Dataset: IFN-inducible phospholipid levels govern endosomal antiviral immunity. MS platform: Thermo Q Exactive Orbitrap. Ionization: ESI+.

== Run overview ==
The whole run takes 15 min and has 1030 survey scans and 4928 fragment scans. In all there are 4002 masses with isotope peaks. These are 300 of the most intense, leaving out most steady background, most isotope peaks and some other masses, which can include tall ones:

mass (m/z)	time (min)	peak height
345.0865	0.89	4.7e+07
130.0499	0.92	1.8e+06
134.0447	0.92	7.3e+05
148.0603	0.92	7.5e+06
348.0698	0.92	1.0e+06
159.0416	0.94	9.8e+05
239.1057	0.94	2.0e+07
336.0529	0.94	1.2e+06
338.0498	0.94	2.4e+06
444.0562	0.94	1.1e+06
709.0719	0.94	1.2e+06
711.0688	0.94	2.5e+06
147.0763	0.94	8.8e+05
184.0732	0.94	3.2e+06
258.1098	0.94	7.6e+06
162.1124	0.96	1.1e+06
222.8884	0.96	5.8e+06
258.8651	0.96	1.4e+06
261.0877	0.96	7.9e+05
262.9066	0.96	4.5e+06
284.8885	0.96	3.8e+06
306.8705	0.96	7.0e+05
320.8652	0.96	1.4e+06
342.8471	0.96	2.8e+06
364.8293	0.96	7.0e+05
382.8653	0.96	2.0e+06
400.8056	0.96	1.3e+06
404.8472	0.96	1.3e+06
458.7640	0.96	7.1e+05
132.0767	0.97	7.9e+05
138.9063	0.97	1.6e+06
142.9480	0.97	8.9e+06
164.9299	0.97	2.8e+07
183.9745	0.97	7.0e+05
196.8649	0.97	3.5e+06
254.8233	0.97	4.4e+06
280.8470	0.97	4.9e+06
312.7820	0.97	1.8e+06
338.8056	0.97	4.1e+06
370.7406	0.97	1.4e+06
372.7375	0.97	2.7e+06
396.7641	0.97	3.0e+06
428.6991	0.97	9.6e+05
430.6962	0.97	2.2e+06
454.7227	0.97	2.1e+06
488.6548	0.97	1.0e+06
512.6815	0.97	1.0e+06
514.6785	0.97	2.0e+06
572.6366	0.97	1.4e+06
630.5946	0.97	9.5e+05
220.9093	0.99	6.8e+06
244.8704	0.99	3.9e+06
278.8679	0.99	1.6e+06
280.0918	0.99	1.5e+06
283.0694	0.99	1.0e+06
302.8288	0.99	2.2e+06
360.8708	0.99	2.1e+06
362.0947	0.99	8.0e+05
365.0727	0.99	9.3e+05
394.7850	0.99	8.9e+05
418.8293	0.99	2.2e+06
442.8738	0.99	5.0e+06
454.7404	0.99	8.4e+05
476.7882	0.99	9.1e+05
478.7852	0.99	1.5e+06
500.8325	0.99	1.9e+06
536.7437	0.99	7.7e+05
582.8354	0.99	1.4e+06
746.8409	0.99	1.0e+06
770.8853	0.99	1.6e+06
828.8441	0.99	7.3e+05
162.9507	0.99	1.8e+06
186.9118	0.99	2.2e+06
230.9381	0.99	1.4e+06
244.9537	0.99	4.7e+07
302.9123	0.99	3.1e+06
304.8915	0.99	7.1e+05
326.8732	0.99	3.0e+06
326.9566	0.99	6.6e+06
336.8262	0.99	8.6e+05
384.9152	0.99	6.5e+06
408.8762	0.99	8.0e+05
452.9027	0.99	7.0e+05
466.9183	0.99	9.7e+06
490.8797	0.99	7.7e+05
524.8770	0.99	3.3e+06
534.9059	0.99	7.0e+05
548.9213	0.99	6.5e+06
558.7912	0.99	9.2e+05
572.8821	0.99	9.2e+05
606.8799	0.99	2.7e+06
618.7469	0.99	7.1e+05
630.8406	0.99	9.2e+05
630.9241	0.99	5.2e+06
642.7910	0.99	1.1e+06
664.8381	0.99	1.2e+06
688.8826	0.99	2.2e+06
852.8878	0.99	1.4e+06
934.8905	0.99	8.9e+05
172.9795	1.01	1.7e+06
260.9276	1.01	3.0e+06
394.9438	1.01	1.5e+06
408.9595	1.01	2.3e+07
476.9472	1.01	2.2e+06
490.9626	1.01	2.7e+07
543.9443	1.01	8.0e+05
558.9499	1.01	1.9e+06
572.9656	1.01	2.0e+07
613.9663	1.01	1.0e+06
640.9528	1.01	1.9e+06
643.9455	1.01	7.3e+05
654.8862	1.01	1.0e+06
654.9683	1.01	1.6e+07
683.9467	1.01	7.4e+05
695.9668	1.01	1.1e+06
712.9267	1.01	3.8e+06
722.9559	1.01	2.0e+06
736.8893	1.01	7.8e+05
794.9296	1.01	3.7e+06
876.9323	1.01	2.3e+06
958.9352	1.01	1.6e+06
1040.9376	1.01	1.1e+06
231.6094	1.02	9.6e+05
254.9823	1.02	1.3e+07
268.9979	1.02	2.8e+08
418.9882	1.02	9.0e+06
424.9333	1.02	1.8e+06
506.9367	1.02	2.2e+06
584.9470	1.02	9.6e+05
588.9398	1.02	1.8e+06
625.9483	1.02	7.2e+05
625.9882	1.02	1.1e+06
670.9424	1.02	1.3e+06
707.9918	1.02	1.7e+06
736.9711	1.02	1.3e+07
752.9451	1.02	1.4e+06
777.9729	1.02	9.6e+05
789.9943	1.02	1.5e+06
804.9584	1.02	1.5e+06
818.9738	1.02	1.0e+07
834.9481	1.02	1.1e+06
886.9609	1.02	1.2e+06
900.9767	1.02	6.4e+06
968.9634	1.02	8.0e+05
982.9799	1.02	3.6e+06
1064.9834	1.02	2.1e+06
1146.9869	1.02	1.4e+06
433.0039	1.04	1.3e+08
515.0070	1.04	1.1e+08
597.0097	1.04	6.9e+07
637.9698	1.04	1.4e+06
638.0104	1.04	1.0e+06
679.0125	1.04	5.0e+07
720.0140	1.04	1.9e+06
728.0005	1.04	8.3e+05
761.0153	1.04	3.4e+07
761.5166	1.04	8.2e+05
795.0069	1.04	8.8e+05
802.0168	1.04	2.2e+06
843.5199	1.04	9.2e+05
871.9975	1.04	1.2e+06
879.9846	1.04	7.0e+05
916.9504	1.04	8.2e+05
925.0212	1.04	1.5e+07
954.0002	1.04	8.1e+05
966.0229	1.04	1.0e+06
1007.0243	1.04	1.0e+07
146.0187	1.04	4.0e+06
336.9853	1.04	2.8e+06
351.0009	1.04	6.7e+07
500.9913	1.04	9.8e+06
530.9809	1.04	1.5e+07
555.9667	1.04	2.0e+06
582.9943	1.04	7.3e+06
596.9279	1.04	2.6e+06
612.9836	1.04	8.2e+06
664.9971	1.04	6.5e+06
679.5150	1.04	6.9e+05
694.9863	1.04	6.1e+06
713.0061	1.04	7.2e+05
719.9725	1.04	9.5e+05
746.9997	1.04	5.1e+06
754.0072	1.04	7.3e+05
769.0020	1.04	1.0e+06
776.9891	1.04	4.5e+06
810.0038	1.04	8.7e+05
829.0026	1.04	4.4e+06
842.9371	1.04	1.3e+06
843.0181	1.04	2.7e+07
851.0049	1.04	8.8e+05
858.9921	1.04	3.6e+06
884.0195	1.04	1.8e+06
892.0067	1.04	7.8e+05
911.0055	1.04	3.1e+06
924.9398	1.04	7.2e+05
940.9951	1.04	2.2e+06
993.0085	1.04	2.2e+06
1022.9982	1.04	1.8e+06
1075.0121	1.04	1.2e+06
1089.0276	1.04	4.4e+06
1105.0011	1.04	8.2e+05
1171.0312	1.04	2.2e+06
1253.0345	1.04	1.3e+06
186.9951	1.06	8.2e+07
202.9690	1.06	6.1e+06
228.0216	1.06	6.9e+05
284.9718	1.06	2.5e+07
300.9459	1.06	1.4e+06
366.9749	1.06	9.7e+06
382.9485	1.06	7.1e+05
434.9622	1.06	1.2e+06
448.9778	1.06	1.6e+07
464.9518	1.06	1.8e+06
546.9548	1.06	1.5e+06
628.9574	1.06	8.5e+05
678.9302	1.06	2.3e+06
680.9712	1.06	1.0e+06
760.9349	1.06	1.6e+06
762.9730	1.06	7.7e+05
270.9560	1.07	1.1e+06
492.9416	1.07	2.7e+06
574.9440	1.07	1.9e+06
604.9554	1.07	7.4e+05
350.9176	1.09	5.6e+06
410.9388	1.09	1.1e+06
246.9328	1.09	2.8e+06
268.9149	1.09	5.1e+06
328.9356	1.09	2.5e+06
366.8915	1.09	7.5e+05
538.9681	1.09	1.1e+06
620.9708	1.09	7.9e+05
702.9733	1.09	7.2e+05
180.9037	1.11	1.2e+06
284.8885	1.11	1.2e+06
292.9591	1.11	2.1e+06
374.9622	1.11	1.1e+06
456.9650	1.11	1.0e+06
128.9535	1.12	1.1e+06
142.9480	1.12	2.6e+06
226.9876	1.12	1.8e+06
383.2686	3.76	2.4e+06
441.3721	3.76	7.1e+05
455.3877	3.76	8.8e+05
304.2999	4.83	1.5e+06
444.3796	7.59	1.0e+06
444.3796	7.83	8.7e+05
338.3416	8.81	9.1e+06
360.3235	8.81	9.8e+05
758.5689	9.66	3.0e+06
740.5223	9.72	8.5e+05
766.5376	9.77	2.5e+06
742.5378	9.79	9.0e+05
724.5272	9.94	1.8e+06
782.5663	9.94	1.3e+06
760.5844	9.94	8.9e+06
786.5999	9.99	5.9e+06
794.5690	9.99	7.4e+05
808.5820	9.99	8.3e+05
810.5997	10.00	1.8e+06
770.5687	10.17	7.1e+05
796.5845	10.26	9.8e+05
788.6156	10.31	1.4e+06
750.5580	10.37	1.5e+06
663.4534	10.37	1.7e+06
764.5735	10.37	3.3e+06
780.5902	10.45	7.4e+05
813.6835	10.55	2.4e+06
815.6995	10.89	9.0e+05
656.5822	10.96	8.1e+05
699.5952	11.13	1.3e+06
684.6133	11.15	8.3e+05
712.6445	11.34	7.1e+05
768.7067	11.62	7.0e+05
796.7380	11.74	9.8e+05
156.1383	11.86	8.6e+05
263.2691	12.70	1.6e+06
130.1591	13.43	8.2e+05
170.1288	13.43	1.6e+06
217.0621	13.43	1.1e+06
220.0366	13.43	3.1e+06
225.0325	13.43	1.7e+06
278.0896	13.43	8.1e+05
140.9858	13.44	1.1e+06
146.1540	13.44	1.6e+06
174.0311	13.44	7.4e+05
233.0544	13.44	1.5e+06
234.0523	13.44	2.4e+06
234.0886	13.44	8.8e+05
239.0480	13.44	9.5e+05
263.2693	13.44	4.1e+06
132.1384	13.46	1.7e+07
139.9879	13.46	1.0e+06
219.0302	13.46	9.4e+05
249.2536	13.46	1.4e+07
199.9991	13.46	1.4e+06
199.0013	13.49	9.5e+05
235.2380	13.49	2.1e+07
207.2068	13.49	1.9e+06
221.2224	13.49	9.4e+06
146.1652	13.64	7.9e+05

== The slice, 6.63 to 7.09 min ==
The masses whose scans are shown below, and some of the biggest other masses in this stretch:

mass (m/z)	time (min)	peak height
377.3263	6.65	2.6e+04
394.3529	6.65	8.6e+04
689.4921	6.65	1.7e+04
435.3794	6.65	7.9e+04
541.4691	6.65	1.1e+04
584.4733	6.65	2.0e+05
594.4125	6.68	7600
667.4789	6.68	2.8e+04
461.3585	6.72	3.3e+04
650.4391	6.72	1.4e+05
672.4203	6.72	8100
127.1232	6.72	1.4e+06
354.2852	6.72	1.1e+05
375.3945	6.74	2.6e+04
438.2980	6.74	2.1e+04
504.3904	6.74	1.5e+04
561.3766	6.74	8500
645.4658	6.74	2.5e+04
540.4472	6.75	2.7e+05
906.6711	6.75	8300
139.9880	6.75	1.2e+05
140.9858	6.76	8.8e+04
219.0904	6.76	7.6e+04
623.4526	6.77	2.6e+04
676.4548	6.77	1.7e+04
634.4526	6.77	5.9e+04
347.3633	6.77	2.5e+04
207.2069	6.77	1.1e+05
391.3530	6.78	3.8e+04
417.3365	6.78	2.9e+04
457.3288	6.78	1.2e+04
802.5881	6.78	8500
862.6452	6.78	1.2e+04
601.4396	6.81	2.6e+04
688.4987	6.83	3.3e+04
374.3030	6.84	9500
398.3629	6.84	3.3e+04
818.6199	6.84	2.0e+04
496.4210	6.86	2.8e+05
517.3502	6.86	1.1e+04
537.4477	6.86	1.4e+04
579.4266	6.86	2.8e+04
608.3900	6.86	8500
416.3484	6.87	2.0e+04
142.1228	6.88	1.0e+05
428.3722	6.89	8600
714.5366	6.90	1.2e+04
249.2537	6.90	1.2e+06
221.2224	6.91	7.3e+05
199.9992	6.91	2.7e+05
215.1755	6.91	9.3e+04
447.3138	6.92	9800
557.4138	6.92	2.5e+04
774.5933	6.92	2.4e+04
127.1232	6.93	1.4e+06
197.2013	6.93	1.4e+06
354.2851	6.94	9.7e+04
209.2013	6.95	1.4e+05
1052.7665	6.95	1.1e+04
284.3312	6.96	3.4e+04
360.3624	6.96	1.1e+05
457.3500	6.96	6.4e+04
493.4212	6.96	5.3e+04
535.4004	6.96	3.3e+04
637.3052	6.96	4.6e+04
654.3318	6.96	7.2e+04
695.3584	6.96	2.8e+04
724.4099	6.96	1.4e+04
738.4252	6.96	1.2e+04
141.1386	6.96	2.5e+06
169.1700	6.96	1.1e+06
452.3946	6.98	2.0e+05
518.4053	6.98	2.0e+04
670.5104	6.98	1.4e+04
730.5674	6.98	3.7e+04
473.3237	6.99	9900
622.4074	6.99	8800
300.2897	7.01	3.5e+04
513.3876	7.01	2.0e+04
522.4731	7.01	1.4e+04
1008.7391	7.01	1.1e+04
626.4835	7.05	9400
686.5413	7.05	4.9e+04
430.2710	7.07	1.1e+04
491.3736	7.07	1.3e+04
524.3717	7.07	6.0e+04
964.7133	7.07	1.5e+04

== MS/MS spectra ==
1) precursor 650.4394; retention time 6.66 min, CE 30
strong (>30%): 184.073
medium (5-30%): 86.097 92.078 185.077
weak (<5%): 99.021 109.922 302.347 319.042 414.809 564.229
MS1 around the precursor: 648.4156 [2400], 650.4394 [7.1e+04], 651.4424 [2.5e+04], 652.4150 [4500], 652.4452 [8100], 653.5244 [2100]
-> A weak lead: PC 25:1;O, C33H64NO9P, [M+H]+.
Fragment ions:
86.097 = C5H12N+
184.073 = C5H15NO4P+

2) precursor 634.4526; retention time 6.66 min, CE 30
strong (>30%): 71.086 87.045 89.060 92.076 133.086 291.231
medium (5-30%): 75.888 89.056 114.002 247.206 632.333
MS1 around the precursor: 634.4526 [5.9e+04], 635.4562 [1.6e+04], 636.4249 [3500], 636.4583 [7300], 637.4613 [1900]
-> [M+NH4]+ of C33H60O10; best candidate, uncertain: Nonoxynol-9, CCCCCCCCCc1ccc(OCCOCCOCCOCCOCCOCCOCCOCCOCCO)cc1.
Structure candidates for C33H60O10 [M+NH4]+, most likely first:
Nonoxynol-9, CCCCCCCCCc1ccc(OCCOCCOCCOCCOCCOCCOCCOCCOCCO)cc1 69%
none of these 31%
Fragment ions:
71.086 = C5H11+
87.045 = C4H7O2+
89.060 = C4H9O2+
133.086 = C6H13O3+
247.206 = C17H27O+

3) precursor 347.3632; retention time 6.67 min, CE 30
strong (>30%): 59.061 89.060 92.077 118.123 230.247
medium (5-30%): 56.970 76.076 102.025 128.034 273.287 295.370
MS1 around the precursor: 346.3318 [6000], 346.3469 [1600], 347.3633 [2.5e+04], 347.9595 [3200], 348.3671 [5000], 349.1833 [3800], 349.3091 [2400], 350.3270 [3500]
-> Small ions: 128.034 C5H6NO3+, 118.123 C6H16NO+, 89.060 C4H9O2+, 76.076 C3H10NO+, 59.061 C2H7N2+. Commonly read as 89.060 (polyethylene glycol unit), though other structures fit.

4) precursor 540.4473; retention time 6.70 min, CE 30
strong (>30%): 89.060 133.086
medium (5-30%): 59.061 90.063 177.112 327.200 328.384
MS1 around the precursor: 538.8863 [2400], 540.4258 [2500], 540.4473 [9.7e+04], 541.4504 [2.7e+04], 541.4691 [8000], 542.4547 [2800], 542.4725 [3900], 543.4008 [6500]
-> [M+NH4]+ of C28H58O8; a weak lead is CCCCCCCCCCCCCCOCCOCCOCCOCCOCCOCCOCCO or something close to it.

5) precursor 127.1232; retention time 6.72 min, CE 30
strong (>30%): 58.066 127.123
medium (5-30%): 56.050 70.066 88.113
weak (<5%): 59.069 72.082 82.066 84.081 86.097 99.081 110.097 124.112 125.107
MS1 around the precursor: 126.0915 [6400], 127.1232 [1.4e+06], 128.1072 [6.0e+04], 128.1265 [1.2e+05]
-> Composition C7H15N2+; not identified further.
Fragment ions:
56.050 = C3H6N+ (loss of C4H9N)
58.066 = C3H8N+ (loss of C4H7N)
70.066 = C4H8N+ (loss of C3H7N)
72.082 = C4H10N+ (loss of C3H5N)
88.113 = C5H14N+ (loss of C2HN)
110.097 = C7H12N+ (loss of NH3)
127.123 = C7H15N2+ (precursor)

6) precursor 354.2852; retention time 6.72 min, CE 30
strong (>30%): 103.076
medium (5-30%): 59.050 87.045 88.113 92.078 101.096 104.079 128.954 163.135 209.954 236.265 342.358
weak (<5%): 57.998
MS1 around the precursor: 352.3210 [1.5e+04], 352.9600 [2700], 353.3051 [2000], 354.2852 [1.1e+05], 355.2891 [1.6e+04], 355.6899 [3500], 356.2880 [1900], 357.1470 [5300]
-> Likely formula C17H36O6 ([M+NH4]+, ion C17H40NO6+). A better scan would help confirm this.
Structure candidates for C17H36O6 [M+NH4]+, most likely first:
CCCCOCCOCCOCOCCOCCOCCCC 38%
none of these 62%
Fragment ions:
59.050 = C3H7O+
87.045 = C4H7O2+
101.096 = C6H13O+
103.076 = C5H11O2+

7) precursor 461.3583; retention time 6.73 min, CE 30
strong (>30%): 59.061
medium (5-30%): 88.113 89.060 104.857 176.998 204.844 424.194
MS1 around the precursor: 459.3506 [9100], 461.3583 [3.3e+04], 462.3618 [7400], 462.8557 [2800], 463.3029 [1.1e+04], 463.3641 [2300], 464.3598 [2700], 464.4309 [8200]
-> Tentative composition C24H49N2O6+. Another ion of the same compound would help confirm this.
Fragment ions:
59.061 = C2H7N2+
88.113 = C5H14N+

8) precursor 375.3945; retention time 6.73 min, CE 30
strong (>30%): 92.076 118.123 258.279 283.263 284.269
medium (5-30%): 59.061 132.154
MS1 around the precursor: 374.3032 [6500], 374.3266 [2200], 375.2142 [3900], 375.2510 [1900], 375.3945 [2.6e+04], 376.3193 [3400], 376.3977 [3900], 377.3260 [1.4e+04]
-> Small ions: 118.123 C6H16NO+, 59.061 C2H7N2+.

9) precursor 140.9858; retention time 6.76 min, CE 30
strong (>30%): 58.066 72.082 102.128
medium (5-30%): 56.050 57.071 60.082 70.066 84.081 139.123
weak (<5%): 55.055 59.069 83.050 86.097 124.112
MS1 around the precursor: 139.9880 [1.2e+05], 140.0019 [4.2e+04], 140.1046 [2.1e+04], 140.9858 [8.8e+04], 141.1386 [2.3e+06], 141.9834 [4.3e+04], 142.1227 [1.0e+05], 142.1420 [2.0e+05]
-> Unknown. The spectrum may be mixed.

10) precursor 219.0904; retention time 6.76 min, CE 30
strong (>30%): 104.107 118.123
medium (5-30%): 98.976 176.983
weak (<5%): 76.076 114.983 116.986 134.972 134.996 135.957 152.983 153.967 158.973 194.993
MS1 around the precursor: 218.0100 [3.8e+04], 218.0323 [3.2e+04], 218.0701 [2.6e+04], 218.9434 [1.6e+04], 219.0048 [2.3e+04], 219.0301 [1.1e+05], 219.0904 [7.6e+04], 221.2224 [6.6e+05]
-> Small ions: 118.123 C6H16NO+, 104.107 C5H14NO+. Commonly read as 104.107 (choline), though other structures fit. The spectrum may be mixed.

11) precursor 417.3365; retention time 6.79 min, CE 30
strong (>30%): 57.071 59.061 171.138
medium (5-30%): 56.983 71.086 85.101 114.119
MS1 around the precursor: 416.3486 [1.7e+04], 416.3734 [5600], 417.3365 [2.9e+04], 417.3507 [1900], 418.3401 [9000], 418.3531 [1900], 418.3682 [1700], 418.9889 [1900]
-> Tentative composition C27H45O3+. A better scan would help confirm this.
Fragment ions:
57.071 = C4H9+
71.086 = C5H11+
85.101 = C6H13+
171.138 = C10H19O2+

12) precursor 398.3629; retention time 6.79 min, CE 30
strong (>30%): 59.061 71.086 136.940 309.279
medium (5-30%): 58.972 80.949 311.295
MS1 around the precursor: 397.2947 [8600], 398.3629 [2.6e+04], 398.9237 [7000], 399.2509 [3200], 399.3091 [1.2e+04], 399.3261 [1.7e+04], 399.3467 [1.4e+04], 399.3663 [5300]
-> Likely formula C24H48NO3 ([M]+, ion C24H48NO3+). Class: Fatty Acyls.
Structure candidates for C24H48NO3 [M]+, most likely first:
CCCCCCCCC=CCCCCCCCC(=O)OCC[N+](C)(C)CCO 40%
none of these 60%
Fragment ions:
71.086 = C5H11+
309.279 = C20H37O2+ (loss of C4H11NO)
311.295 = C20H39O2+ (loss of C4H9NO)

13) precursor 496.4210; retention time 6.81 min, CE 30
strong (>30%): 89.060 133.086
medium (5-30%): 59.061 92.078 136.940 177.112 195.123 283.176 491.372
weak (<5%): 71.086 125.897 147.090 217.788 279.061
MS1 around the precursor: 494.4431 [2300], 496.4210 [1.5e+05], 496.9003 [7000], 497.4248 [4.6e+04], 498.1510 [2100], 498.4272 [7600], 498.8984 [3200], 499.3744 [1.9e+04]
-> Likely formula C26H54O7 ([M+NH4]+, ion C26H58NO7+).
Fragment ions:
71.086 = C5H11+
195.123 = C8H19O5+
283.176 = C12H27O7+

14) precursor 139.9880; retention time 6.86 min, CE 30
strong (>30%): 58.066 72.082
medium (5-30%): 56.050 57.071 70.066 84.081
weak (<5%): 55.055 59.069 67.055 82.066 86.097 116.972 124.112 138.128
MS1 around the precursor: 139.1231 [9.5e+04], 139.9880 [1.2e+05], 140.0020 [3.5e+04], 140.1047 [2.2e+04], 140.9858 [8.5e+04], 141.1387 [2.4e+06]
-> Not annotated.

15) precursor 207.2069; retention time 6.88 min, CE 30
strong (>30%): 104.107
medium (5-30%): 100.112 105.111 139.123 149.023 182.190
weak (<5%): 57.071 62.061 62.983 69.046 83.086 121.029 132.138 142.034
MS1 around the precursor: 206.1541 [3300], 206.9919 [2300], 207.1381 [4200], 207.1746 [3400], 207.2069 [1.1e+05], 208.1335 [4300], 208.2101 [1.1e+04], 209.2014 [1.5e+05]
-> Tentative composition C10H27N2O2+. This spectrum alone may not be enough to confirm it.
Fragment ions:
100.112 = C6H14N+
104.107 = C5H14NO+

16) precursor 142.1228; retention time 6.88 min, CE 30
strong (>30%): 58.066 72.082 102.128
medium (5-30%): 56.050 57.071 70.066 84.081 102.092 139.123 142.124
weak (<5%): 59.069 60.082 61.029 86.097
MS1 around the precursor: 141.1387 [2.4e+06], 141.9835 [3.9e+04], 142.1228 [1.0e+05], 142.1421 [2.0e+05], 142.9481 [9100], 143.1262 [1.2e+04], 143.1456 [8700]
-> Likely formula C8H15NO ([M+H]+, ion C8H16NO+). The spectrum may be mixed.
Fragment ions:
56.050 = C3H6N+ (loss of C5H10O)
57.071 = C4H9+ (loss of C4H7NO)
58.066 = C3H8N+ (loss of C5H8O)
60.082 = C3H10N+ (loss of C5H6O)
70.066 = C4H8N+ (loss of C4H8O)
72.082 = C4H10N+ (loss of C4H6O)
84.081 = C5H10N+ (loss of C3H6O)
86.097 = C5H12N+ (loss of C3H4O)
102.092 = C5H12NO+ (loss of C3H4)
142.124 = C8H16NO+ (precursor)

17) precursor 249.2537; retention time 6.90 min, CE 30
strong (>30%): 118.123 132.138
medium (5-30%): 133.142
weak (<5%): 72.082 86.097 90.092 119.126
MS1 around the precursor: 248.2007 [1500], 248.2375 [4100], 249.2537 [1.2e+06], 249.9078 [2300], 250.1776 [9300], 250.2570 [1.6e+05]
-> Small ions: 132.138 C7H18NO+, 118.123 C6H16NO+.

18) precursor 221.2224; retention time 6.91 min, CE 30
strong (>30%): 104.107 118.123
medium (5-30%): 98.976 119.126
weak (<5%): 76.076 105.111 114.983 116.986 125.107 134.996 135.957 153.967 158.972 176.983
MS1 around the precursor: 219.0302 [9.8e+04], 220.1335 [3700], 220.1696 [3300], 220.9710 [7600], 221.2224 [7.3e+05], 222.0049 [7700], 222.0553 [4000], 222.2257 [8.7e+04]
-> Small ions: 118.123 C6H16NO+, 104.107 C5H14NO+. Commonly read as 104.107 (choline), though other structures fit.

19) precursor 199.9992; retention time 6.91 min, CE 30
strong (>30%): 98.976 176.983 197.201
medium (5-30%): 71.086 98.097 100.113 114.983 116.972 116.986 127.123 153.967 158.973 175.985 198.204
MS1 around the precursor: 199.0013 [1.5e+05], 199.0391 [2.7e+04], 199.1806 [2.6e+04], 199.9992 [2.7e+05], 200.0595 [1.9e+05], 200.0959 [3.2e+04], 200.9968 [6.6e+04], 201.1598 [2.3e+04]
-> Unassigned. The spectrum may be mixed.

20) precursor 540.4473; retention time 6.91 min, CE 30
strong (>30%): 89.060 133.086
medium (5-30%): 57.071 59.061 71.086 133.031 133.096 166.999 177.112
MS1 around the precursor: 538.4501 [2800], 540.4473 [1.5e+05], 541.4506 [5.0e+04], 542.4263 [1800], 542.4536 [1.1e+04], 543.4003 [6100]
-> Likely formula C28H58O8 ([M+NH4]+, ion C28H62NO8+).
Structure candidates for C28H58O8 [M+NH4]+, most likely first:
CCCCCCCCCCCCCCOCCOCCOCCOCCOCCOCCOCCO 38%
CCCCCCCCCCCCC(C)OCCOCCOCCOCCOCCOCCOCCO (in silico) 8%
none of these 54%
Fragment ions:
57.071 = C4H9+
71.086 = C5H11+

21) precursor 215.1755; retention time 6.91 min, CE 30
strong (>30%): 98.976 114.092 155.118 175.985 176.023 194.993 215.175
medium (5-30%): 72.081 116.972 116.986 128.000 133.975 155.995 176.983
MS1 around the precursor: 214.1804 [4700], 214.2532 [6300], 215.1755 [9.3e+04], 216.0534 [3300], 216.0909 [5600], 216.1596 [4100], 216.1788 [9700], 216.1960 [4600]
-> Tentative composition C11H23N2O2+. This spectrum alone may not be enough to confirm it. Much of the strong signal is not assigned to this ion.

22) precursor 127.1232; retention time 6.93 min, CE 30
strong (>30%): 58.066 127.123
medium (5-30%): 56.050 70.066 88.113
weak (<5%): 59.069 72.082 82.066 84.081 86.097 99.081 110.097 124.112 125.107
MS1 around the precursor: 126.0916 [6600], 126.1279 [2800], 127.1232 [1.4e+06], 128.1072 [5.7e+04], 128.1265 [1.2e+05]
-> Likely formula C7H14N2 ([M+H]+, ion C7H15N2+).
Fragment ions:
56.050 = C3H6N+ (loss of C4H9N)
58.066 = C3H8N+ (loss of C4H7N)
70.066 = C4H8N+ (loss of C3H7N)
72.082 = C4H10N+ (loss of C3H5N)
88.113 = C5H14N+ (loss of C2HN)
127.123 = C7H15N2+ (precursor)

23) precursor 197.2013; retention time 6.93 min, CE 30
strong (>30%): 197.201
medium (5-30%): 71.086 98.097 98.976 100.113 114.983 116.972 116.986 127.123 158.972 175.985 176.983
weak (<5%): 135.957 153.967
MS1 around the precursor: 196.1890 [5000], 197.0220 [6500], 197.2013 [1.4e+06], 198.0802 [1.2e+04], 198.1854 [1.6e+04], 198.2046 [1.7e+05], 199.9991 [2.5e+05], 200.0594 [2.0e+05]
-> Tentative composition C12H25N2+. This spectrum alone may not be enough to confirm it.

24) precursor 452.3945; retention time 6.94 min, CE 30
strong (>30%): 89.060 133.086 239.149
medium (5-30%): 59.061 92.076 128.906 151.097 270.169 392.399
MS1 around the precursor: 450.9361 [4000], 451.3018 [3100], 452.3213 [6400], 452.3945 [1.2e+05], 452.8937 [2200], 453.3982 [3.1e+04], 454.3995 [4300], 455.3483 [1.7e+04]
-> [M+NH4]+ of C24H50O6; probably CCCCCCCCCCCCCCOCCOCCOCCOCCOCCO or a near isomer.
Fragment ions:
151.097 = C6H15O4+

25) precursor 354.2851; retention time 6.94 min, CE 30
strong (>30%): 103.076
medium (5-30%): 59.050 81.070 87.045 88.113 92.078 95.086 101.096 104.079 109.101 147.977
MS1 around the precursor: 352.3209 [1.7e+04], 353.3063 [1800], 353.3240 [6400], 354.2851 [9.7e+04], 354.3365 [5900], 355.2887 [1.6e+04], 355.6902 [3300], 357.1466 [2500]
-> Likely formula C17H36O6 ([M+NH4]+, ion C17H40NO6+). A better scan would help confirm this.
Structure candidates for C17H36O6 [M+NH4]+, most likely first:
CCCCOCCOCCOCOCCOCCOCCCC 38%
none of these 62%
Fragment ions:
59.050 = C3H7O+
81.070 = C6H9+
87.045 = C4H7O2+
95.086 = C7H11+
101.096 = C6H13O+
103.076 = C5H11O2+
109.101 = C8H13+

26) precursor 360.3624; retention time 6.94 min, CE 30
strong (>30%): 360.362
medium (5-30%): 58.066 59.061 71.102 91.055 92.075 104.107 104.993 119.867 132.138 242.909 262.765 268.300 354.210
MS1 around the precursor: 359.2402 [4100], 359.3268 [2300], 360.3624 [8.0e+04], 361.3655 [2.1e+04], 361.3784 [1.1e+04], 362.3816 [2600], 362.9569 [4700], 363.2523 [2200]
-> Composition C25H46N+; not identified further. A better scan would help confirm this.

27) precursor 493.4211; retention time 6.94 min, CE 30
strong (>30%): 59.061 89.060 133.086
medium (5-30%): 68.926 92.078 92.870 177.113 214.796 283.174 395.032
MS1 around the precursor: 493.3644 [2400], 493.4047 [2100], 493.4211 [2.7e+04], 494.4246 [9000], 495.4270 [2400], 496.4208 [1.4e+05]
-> Tentative composition C26H57N2O6+. Another ion of the same compound would help confirm this.
Fragment ions:
59.061 = C2H7N2+

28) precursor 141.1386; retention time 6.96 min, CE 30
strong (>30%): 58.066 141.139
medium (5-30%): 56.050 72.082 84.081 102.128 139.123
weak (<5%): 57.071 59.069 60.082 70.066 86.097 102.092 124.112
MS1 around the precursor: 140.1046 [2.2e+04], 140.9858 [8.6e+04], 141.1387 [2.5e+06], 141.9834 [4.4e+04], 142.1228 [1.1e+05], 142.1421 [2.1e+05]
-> Likely formula C8H16N2 ([M+H]+, ion C8H17N2+).
Fragment ions:
56.050 = C3H6N+ (loss of C5H11N)
57.071 = C4H9+ (loss of C4H8N2)
58.066 = C3H8N+ (loss of C5H9N)
60.082 = C3H10N+ (loss of C5H7N)
70.066 = C4H8N+ (loss of C4H9N)
72.082 = C4H10N+ (loss of C4H7N)
84.081 = C5H10N+ (loss of C3H7N)
86.097 = C5H12N+ (loss of C3H5N)
102.128 = C6H16N+ (loss of C2HN)
141.139 = C8H17N2+ (precursor)

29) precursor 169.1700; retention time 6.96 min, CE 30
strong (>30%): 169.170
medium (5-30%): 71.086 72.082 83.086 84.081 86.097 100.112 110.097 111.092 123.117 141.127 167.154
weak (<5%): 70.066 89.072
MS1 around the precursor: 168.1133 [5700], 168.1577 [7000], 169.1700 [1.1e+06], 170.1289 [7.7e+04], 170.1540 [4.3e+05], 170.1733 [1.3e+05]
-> Tentative composition C10H21N2+.
Fragment ions:
70.066 = C4H8N+ (loss of C6H13N)
71.086 = C5H11+ (loss of C5H10N2)
72.082 = C4H10N+ (loss of C6H11N)
83.086 = C6H11+ (loss of C4H10N2)
84.081 = C5H10N+ (loss of C5H11N)
86.097 = C5H12N+ (loss of C5H9N)
100.112 = C6H14N+ (loss of C4H7N)
110.097 = C7H12N+ (loss of C3H9N)
111.092 = C6H11N2+ (loss of C4H10)
123.117 = C9H15+ (loss of CH6N2)
169.170 = C10H21N2+ (precursor)

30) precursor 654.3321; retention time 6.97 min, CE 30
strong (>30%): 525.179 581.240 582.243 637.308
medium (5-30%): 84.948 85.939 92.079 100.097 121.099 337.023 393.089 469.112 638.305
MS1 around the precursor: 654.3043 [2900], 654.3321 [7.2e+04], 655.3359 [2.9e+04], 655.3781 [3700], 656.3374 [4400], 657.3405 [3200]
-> Tentative composition C33H54NO8P2+. A better scan would help confirm this.

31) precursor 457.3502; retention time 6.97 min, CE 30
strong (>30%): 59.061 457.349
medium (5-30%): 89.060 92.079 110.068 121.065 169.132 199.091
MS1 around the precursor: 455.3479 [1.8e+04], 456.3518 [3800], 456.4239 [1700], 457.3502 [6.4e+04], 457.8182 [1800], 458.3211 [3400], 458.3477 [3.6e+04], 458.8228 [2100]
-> Appears at about the same time as scan 24, and the two masses fit one molecule, C24H50O6, as [M+NH4]+ there and [M+Na]+ here. Without that clue: Small ions: 89.060 C4H9O2+, 59.061 C2H7N2+. Commonly read as 89.060 (polyethylene glycol unit), though other structures fit.

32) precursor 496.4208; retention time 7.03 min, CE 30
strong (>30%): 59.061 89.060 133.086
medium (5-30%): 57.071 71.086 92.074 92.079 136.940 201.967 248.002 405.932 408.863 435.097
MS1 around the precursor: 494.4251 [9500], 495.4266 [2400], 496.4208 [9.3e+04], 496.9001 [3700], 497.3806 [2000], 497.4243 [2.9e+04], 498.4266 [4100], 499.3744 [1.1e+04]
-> Composition C26H58NO7+; not identified further. A better scan would help confirm this. Much of the strong signal is not assigned to this ion.

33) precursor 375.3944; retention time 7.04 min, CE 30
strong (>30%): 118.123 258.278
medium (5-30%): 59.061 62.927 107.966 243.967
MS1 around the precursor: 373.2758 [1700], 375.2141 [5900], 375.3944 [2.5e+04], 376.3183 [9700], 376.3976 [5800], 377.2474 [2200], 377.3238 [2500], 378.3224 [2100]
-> Small ions: 118.123 C6H16NO+, 59.061 C2H7N2+.

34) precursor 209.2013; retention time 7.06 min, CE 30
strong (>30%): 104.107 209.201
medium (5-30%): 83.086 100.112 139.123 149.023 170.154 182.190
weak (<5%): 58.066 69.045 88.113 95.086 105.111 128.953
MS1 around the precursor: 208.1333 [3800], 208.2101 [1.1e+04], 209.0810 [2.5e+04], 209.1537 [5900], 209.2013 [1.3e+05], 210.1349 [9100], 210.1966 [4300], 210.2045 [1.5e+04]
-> Tentative composition C13H25N2+. This spectrum alone may not be enough to confirm it. Much of the strong signal is not assigned to this ion.

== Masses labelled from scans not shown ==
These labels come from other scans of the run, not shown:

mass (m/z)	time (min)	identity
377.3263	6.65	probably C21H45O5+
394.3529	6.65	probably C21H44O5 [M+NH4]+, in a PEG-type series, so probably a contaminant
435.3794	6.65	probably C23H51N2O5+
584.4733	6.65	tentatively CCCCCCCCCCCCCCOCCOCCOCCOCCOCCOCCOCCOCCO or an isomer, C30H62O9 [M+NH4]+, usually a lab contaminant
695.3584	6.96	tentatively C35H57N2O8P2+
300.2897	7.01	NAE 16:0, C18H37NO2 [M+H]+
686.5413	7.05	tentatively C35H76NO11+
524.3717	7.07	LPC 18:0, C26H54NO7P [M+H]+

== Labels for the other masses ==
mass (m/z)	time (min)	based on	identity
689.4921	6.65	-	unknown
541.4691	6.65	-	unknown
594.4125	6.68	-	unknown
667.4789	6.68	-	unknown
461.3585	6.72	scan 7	tentatively C24H49N2O6+
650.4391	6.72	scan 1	tentatively PC 25:1;O, C33H64NO9P [M+H]+
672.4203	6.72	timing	probably [M+Na]+ of the molecule that gives 650.4391 (tentatively PC 25:1;O)
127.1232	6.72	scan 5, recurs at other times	C7H15N2+ (perhaps background, or a peak's tail)
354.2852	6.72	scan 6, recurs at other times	probably C17H36O6 [M+NH4]+ (perhaps background, or a peak's tail)
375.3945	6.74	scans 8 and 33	unknown
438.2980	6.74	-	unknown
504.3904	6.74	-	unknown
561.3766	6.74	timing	probably [M+K]+ of the molecule that gives 540.4472 (tentatively CCCCCCCCCCCCCCOCCOCCOCCOCCOCCOCCOCCO or an isomer), usually a lab contaminant
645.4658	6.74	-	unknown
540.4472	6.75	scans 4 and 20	tentatively CCCCCCCCCCCCCCOCCOCCOCCOCCOCCOCCOCCO or an isomer, C28H58O8 [M+NH4]+, usually a lab contaminant
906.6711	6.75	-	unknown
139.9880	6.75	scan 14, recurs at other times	unknown (perhaps background, or a peak's tail)
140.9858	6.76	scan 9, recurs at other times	unknown (perhaps background, or a peak's tail)
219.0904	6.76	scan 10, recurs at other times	unknown (perhaps background, or a peak's tail)
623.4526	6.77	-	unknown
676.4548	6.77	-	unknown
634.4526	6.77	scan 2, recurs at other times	tentatively Nonoxynol-9, C33H60O10 [M+NH4]+, usually a lab contaminant (perhaps background, or a peak's tail)
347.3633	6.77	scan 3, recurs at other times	unknown (perhaps background, or a peak's tail)
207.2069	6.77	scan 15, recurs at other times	tentatively C10H27N2O2+ (perhaps background, or a peak's tail)
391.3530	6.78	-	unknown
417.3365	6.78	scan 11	tentatively C27H45O3+
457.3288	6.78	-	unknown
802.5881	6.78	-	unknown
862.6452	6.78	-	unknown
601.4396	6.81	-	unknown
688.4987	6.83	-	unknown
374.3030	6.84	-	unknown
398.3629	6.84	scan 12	probably C24H48NO3 [M]+
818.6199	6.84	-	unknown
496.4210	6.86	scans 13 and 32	probably C26H54O7 [M+NH4]+, in a PEG-type series, so probably a contaminant
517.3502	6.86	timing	probably [M+K]+ of the molecule that gives 496.4210 (C26H54O7), in a PEG-type series, so probably a contaminant
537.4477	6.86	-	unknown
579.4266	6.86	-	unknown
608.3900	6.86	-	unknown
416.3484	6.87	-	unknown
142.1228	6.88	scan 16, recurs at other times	probably C8H15NO [M+H]+ (the spectrum may be mixed) (perhaps background, or a peak's tail)
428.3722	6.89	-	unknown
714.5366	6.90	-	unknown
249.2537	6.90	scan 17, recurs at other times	unknown (perhaps background, or a peak's tail)
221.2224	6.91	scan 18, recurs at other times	unknown (perhaps background, or a peak's tail)
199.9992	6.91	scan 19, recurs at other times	unknown (perhaps background, or a peak's tail)
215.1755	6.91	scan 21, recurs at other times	tentatively C11H23N2O2+ (the spectrum may be mixed) (perhaps background, or a peak's tail)
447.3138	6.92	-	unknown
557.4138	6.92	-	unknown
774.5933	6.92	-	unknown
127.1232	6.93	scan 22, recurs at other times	probably C7H14N2 [M+H]+ (perhaps background, or a peak's tail)
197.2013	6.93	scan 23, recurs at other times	tentatively C12H25N2+ (perhaps background, or a peak's tail)
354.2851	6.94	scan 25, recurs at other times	probably C17H36O6 [M+NH4]+ (perhaps background, or a peak's tail)
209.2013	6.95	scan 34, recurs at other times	tentatively C13H25N2+ (the spectrum may be mixed) (perhaps background, or a peak's tail)
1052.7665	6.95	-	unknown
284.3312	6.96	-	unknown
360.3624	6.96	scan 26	probably C25H46N+
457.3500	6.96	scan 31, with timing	probably [M+Na]+ of the molecule that gives 452.3946 (likely CCCCCCCCCCCCCCOCCOCCOCCOCCOCCO or an isomer), usually a lab contaminant
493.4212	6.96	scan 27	tentatively C26H57N2O6+
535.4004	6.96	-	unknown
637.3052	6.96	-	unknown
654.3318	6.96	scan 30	tentatively C33H54NO8P2+
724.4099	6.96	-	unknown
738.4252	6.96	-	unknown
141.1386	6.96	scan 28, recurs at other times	probably C8H16N2 [M+H]+ (perhaps background, or a peak's tail)
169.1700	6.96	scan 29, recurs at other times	tentatively C10H21N2+ (perhaps background, or a peak's tail)
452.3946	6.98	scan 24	likely CCCCCCCCCCCCCCOCCOCCOCCOCCOCCO or an isomer, C24H50O6 [M+NH4]+, usually a lab contaminant
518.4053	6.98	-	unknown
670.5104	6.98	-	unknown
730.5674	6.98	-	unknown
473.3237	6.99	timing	probably [M+K]+ of the molecule that gives 452.3946 (likely CCCCCCCCCCCCCCOCCOCCOCCOCCOCCO or an isomer), usually a lab contaminant
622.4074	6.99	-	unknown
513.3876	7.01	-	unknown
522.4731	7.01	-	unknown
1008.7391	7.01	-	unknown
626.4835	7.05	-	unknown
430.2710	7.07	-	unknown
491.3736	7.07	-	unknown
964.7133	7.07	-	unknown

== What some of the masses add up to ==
- At 6.72 min, 2 masses probably come from one molecule, tentatively PC 25:1;O (C33H64NO9P): 650.4391 [M+H]+ and 672.4203 [M+Na]+.
- At 6.75 min, 2 masses probably come from one molecule, tentatively CCCCCCCCCCCCCCOCCOCCOCCOCCOCCOCCOCCO or an isomer (C28H58O8), usually a lab contaminant: 540.4472 [M+NH4]+ and 561.3766 [M+K]+.
- At 6.86 min, 2 masses probably come from one molecule, C26H54O7, in a PEG-type series, so probably a contaminant: 496.4210 [M+NH4]+ and 517.3502 [M+K]+.
- At 6.98 min, 3 masses probably come from one molecule, likely CCCCCCCCCCCCCCOCCOCCOCCOCCOCCO or an isomer (C24H50O6), usually a lab contaminant: 452.3946 [M+NH4]+, 457.3500 [M+Na]+ and 473.3237 [M+K]+.